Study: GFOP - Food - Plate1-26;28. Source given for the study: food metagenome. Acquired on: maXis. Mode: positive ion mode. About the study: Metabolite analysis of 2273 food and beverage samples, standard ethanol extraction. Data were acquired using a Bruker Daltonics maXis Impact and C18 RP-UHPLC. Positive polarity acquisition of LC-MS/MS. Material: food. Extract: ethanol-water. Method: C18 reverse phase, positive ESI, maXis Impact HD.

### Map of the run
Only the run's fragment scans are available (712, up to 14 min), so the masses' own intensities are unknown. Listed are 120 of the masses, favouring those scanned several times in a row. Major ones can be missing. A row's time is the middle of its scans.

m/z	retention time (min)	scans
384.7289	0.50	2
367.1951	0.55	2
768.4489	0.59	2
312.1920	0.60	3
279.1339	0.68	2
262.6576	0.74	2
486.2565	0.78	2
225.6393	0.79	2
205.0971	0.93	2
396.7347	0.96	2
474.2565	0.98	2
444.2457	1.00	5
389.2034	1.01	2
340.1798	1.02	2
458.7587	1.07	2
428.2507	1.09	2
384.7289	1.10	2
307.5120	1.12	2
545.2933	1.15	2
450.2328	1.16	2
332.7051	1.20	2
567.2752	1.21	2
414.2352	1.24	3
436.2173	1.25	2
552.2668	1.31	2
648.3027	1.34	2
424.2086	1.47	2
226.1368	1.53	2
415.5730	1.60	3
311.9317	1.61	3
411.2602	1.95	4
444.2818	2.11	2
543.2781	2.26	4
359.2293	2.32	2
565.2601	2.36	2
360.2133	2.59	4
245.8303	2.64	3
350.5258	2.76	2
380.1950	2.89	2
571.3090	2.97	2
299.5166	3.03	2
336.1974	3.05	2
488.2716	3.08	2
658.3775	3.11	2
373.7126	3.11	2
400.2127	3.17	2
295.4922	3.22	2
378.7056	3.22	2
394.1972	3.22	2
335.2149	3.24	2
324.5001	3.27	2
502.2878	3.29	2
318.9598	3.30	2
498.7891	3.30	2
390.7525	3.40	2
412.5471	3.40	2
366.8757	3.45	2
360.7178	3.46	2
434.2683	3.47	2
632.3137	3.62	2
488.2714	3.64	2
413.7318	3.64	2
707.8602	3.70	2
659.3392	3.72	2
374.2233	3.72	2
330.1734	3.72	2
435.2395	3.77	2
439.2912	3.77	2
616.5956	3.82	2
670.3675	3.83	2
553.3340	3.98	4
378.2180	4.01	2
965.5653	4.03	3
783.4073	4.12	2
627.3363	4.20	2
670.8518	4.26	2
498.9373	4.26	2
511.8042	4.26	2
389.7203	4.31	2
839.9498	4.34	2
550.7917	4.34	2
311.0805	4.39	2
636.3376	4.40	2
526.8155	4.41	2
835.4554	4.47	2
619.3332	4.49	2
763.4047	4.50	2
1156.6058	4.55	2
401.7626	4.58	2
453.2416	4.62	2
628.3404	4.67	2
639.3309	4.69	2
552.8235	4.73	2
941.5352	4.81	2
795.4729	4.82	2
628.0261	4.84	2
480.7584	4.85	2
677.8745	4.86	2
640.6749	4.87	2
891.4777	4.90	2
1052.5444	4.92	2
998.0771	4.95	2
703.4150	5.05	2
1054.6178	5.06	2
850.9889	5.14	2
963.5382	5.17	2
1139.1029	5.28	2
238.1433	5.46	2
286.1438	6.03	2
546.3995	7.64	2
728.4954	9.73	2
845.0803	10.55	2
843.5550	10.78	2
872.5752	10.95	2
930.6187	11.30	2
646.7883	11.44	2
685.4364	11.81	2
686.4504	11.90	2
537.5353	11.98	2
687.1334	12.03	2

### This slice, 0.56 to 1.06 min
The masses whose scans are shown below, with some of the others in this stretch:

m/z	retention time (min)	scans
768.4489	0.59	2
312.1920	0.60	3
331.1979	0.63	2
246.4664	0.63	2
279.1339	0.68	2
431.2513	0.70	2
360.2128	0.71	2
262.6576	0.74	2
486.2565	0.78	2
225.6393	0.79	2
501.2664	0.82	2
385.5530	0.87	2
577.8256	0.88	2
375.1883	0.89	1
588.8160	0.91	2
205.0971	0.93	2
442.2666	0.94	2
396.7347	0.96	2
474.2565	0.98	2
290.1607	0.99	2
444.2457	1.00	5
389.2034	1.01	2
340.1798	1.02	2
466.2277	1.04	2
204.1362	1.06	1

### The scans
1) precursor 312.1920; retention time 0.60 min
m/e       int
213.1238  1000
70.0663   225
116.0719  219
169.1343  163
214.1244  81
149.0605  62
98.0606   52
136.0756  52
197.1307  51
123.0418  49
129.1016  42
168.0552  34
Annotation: [M+H]+ of C15H25N3O4: Val-pro-pro, CC(C)C(N)C(=O)N1CCCC1C(=O)N1CCCC1C(=O)O, or an isomer much like it. (p = 0.98). Class: Polypeptides.
Annotated peaks:
  98.0606 = C5H8NO+
  129.1016 = C6H13N2O+
  136.0756 = C8H10NO+
  149.0605 = C9H9O2+
  169.1343 = C9H17N2O+
  213.1238 = C10H17N2O3+ loss of C5H9NO

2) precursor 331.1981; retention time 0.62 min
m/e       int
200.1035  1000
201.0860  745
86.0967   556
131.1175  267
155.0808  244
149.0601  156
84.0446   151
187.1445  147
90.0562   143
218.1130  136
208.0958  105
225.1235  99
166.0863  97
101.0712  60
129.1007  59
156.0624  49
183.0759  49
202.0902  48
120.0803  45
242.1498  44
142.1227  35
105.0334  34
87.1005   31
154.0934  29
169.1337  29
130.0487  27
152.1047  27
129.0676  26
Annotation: Likely formula C14H26N4O5 ([M+H]+, ion C14H27N4O5+). (p = 0.98).
Ranked candidates for C14H26N4O5 [M+H]+:
  Leu-Gln-Ala, CC(C)CC(N)C(=O)NC(CCC(N)=O)C(=O)NC(C)C(=O)O: 0.06
  Ile-Gln-Ala, CCC(C)C(N)C(=O)NC(CCC(N)=O)C(=O)NC(C)C(=O)O: 0.05
  not listed: 0.89
Annotated peaks:
  84.0446 = C4H6NO+
  86.0967 = C5H12N+
  101.0712 = C4H9N2O+
  120.0803 = C8H10N+
  131.1175 = C6H15N2O+
  149.0601 = C9H9O2+
  155.0808 = C7H11N2O2+
  166.0863 = C9H12NO2+
  183.0759 = C8H11N2O3+
  187.1445 = C9H19N2O2+
  200.1035 = C8H14N3O3+
  201.0860 = C8H13N2O4+
  208.0958 = C11H14NO3+
  218.1130 = C8H16N3O4+
  225.1235 = C11H17N2O3+
  242.1498 = C11H20N3O3+ loss of C3H7NO2

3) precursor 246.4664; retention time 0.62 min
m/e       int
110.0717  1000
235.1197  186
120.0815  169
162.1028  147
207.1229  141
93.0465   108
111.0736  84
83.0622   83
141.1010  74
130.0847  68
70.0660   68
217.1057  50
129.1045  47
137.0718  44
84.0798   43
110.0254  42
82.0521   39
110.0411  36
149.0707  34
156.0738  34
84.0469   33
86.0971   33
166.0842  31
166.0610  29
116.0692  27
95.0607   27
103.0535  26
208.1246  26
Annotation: Unknown.

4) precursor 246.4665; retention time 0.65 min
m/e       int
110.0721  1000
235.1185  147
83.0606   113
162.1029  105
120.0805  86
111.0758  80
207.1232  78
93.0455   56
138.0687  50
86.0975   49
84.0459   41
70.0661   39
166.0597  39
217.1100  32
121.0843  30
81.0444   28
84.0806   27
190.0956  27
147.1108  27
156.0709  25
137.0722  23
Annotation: Unknown.

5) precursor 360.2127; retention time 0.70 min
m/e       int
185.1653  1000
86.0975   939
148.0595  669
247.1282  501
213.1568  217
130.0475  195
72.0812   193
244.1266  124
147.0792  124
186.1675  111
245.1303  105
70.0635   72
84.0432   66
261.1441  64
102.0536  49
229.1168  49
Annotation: Likely formula C16H29N3O6 ([M+H]+, ion C16H30N3O6+). (p = 0.97). Class: Polypeptides.
Ranked candidates for C16H29N3O6 [M+H]+:
  Leu-Val-Glu, CC(C)CC(N)C(=O)NC(C(=O)NC(CCC(=O)O)C(=O)O)C(C)C: 0.18
  Ile-Val-Glu, CCC(C)C(N)C(=O)NC(C(=O)NC(CCC(=O)O)C(=O)O)C(C)C: 0.09
  Val-Leu-Glu, CC(C)CC(NC(=O)C(N)C(C)C)C(=O)NC(CCC(=O)O)C(=O)O: 0.04
  not listed: 0.69
Annotated peaks:
  72.0812 = C4H10N+
  84.0432 = C4H6NO+
  148.0595 = C5H10NO4+
  185.1653 = C10H21N2O+
  229.1168 = C10H17N2O4+
  247.1282 = C10H19N2O5+
  261.1441 = C11H21N2O5+ loss of C5H9NO

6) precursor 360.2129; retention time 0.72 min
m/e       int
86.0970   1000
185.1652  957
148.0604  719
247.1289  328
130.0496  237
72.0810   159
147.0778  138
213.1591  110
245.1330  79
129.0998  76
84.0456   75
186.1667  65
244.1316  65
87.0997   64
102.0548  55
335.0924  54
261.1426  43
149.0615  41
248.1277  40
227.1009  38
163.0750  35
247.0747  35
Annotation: Likely formula C16H29N3O6 ([M+H]+, ion C16H30N3O6+). (p = 0.97). Class: Polypeptides.
Ranked candidates for C16H29N3O6 [M+H]+:
  Leu-Val-Glu, CC(C)CC(N)C(=O)NC(C(=O)NC(CCC(=O)O)C(=O)O)C(C)C: 0.18
  Ile-Val-Glu, CCC(C)C(N)C(=O)NC(C(=O)NC(CCC(=O)O)C(=O)O)C(C)C: 0.09
  Val-Leu-Glu, CC(C)CC(NC(=O)C(N)C(C)C)C(=O)NC(CCC(=O)O)C(=O)O: 0.04
  not listed: 0.69
Annotated peaks:
  72.0810 = C4H10N+
  86.0970 = C5H12N+
  102.0548 = C4H8NO2+
  130.0496 = C5H8NO3+
  148.0604 = C5H10NO4+
  185.1652 = C10H21N2O+
  213.1591 = C11H21N2O2+
  244.1316 = C15H18NO2+
  247.1289 = C10H19N2O5+
  248.1277 = C14H18NO3+
  261.1426 = C11H21N2O5+ loss of C5H9NO

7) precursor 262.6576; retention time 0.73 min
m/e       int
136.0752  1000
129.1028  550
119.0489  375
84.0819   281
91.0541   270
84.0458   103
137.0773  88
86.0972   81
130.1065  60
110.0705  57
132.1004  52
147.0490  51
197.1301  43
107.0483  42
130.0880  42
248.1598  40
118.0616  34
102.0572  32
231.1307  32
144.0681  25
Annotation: Unassigned.

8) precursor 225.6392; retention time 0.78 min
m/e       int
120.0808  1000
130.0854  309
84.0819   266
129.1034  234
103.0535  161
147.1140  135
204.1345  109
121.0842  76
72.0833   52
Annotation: Unknown.

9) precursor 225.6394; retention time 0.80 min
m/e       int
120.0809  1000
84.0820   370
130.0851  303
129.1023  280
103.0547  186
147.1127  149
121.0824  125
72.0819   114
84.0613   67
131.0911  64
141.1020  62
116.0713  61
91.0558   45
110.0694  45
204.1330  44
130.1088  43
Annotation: No annotation.

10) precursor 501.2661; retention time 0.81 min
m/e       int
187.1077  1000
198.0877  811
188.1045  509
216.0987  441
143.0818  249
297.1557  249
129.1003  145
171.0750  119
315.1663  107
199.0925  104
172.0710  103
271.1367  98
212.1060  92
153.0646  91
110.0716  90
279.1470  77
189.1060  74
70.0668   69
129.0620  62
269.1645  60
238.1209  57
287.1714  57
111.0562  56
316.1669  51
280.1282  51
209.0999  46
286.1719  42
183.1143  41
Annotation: Best ion formula, uncertain: C21H37N6O8+. (p = 0.55).
Annotated peaks:
  110.0716 = C5H8N3+
  111.0562 = C5H7N2O+
  143.0818 = C6H11N2O2+
  171.0750 = C5H9N5O2+•
  172.0710 = C6H10N3O3+
  187.1077 = C8H15N2O3+
  198.0877 = C8H12N3O3+
  212.1060 = C14H14NO+
  216.0987 = C8H14N3O4+
  269.1645 = C17H21N2O+
  280.1282 = C13H18N3O4+
  286.1719 = C8H24N5O6+
  287.1714 = C12H23N4O4+
  315.1663 = C13H23N4O5+

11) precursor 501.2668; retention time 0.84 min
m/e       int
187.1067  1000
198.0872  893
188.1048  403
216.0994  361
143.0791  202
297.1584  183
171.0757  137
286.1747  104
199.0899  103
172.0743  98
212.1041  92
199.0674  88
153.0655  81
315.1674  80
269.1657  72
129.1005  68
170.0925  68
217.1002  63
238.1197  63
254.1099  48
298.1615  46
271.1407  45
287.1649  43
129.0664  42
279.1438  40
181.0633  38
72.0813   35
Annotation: Best ion formula, uncertain: C21H37N6O8+. (p = 0.55).
Annotated peaks:
  129.0664 = C5H9N2O2+
  153.0655 = C7H9N2O2+
  170.0925 = C7H12N3O2+
  171.0757 = C7H11N2O3+
  187.1067 = C8H15N2O3+
  198.0872 = C8H12N3O3+
  254.1099 = C6H16N5O6+
  269.1657 = C17H21N2O+
  271.1407 = C11H19N4O4+
  297.1584 = C18H21N2O2+

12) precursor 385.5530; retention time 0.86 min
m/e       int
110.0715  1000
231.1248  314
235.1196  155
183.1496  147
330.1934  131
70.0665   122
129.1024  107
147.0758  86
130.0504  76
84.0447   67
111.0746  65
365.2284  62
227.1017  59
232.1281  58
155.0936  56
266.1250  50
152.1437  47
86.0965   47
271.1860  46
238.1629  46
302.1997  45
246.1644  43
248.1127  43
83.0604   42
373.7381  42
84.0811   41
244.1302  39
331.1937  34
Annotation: By mass alone: 147.0758 C5H11N2O3+, 130.0504 C5H8NO3+, 84.0447 C4H6NO+.

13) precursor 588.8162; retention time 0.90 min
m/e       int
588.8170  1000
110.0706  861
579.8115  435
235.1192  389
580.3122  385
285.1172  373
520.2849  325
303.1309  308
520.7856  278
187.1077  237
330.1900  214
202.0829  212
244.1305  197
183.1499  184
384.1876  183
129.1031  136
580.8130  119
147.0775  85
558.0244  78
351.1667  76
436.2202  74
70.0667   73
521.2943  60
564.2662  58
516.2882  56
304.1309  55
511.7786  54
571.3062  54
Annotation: By mass alone: 129.1031 C6H13N2O+, 110.0706 C5H8N3+. Possible markers: 110.0706 (histidine immonium).

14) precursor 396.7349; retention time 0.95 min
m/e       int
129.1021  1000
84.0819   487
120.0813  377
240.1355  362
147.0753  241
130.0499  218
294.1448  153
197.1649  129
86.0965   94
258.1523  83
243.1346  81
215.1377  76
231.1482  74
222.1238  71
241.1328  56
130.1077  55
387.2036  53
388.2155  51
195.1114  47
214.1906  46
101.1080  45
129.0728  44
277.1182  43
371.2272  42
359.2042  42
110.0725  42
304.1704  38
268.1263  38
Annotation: By mass alone: 147.0753 C5H11N2O3+, 130.0499 C5H8NO3+, 120.0813 C8H10N+, 86.0965 C5H12N+. Possible markers: 120.0813 (phenylalanine immonium).

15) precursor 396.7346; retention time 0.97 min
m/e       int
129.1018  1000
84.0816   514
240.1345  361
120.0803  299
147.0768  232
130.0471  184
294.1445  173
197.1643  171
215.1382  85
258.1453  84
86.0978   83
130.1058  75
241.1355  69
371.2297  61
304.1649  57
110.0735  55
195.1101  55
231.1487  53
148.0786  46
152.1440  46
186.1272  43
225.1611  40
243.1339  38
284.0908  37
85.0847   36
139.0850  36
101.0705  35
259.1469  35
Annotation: By mass alone: 120.0803 C8H10N+, 84.0816 C5H10N+. Possible markers: 120.0803 (phenylalanine immonium), 84.0816 (lysine or pipecolate immonium).

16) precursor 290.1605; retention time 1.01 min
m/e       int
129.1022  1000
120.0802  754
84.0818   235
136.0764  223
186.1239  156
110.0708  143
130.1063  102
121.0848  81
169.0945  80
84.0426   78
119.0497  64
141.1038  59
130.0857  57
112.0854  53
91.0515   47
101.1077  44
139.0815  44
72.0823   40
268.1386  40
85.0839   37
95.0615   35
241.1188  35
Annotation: By mass alone: 120.0802 C8H10N+, 110.0708 C5H8N3+, 84.0818 C5H10N+. Possible markers: 120.0802 (phenylalanine immonium), 84.0818 (lysine or pipecolate immonium).

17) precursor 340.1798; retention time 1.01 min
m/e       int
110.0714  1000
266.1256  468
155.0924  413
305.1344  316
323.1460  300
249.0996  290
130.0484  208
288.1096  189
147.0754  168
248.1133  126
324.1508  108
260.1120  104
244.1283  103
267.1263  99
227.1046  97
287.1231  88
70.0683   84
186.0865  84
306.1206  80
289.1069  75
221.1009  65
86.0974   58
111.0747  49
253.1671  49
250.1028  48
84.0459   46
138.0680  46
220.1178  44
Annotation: Reads as metal adduct ion. (p = 0.62)

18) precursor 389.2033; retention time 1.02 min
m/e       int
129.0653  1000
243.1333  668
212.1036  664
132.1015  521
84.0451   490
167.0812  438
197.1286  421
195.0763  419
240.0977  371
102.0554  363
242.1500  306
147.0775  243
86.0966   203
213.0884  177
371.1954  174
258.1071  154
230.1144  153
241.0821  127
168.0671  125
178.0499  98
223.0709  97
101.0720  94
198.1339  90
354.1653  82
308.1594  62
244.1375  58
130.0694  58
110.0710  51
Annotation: Tentatively Glu-Gln-Leu, CC(C)CC(NC(=O)C(CCC(N)=O)NC(=O)C(N)CCC(=O)O)C(=O)O or a related isomer (C16H28N4O7, [M+H]+). (p = 0.51). Class: Carboxylic acids and derivatives.
Ranked candidates for C16H28N4O7 [M+H]+:
  Glu-Gln-Leu, CC(C)CC(NC(=O)C(CCC(N)=O)NC(=O)C(N)CCC(=O)O)C(=O)O: 0.24
  Glu-Gln-Ile, CCC(C)C(NC(=O)C(CCC(N)=O)NC(=O)C(N)CCC(=O)O)C(=O)O: 0.06
  Gln-Glu-Leu, CC(C)CC(NC(=O)C(CCC(=O)O)NC(=O)C(N)CCC(N)=O)C(=O)O: 0.03
  not listed: 0.67
Annotated peaks:
  84.0451 = C4H6NO+
  86.0966 = C5H12N+
  101.0720 = C4H9N2O+
  102.0554 = C4H8NO2+
  110.0710 = C5H8N3+
  129.0653 = C5H9N2O2+
  132.1015 = C6H14NO2+
  167.0812 = C8H11N2O2+
  168.0671 = C11H8N2+•
  178.0499 = C9H8NO3+
  195.0763 = C9H11N2O3+
  197.1286 = C10H17N2O2+
  212.1036 = C9H14N3O3+
  213.0884 = C12H11N3O+•
  230.1144 = C9H16N3O4+
  240.0977 = C10H14N3O4+
  241.0821 = C10H13N2O5+
  242.1500 = C11H20N3O3+
  243.1333 = C11H19N2O4+
  258.1071 = C10H16N3O5+
  308.1594 = C15H22N3O4+
  354.1653 = C16H24N3O6+ loss of H2O + NH3

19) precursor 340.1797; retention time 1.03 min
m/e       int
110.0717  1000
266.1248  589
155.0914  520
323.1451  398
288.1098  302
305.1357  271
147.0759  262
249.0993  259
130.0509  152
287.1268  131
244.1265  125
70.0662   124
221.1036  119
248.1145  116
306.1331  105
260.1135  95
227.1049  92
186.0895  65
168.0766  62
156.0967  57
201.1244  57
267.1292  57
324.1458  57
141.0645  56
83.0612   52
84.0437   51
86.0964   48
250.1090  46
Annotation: Reads as metal adduct ion. (p = 0.62)

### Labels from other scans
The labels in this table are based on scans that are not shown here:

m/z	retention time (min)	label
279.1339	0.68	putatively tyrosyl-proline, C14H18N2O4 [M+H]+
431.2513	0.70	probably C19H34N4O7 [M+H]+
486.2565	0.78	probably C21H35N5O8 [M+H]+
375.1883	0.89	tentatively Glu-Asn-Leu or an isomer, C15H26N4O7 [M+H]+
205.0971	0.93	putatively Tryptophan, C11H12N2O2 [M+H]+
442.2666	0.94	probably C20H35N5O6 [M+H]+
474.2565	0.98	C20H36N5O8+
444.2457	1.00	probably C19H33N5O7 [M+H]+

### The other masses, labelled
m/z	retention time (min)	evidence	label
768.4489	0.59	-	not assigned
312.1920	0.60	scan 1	Val-pro-pro or an isomer, C15H25N3O4 [M+H]+
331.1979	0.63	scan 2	probably C14H26N4O5 [M+H]+
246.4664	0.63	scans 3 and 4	not assigned
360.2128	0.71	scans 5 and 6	probably C16H29N3O6 [M+H]+
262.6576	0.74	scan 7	not assigned
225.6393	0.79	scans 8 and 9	not assigned
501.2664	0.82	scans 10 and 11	tentatively C21H37N6O8+
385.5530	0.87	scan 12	not assigned
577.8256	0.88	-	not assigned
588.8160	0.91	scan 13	not assigned
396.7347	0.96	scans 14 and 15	not assigned
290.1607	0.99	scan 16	not assigned
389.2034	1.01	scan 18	tentatively Glu-Gln-Leu or an isomer, C16H28N4O7 [M+H]+
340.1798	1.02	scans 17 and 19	probably a metal adduct ion
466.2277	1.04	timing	probably [M+Na]+ of the molecule that gives 444.2457 (C19H33N5O7)
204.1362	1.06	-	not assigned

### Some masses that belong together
- At 1.00 min, 2 masses probably come from one molecule, C19H33N5O7: 444.2457 [M+H]+ and 466.2277 [M+Na]+.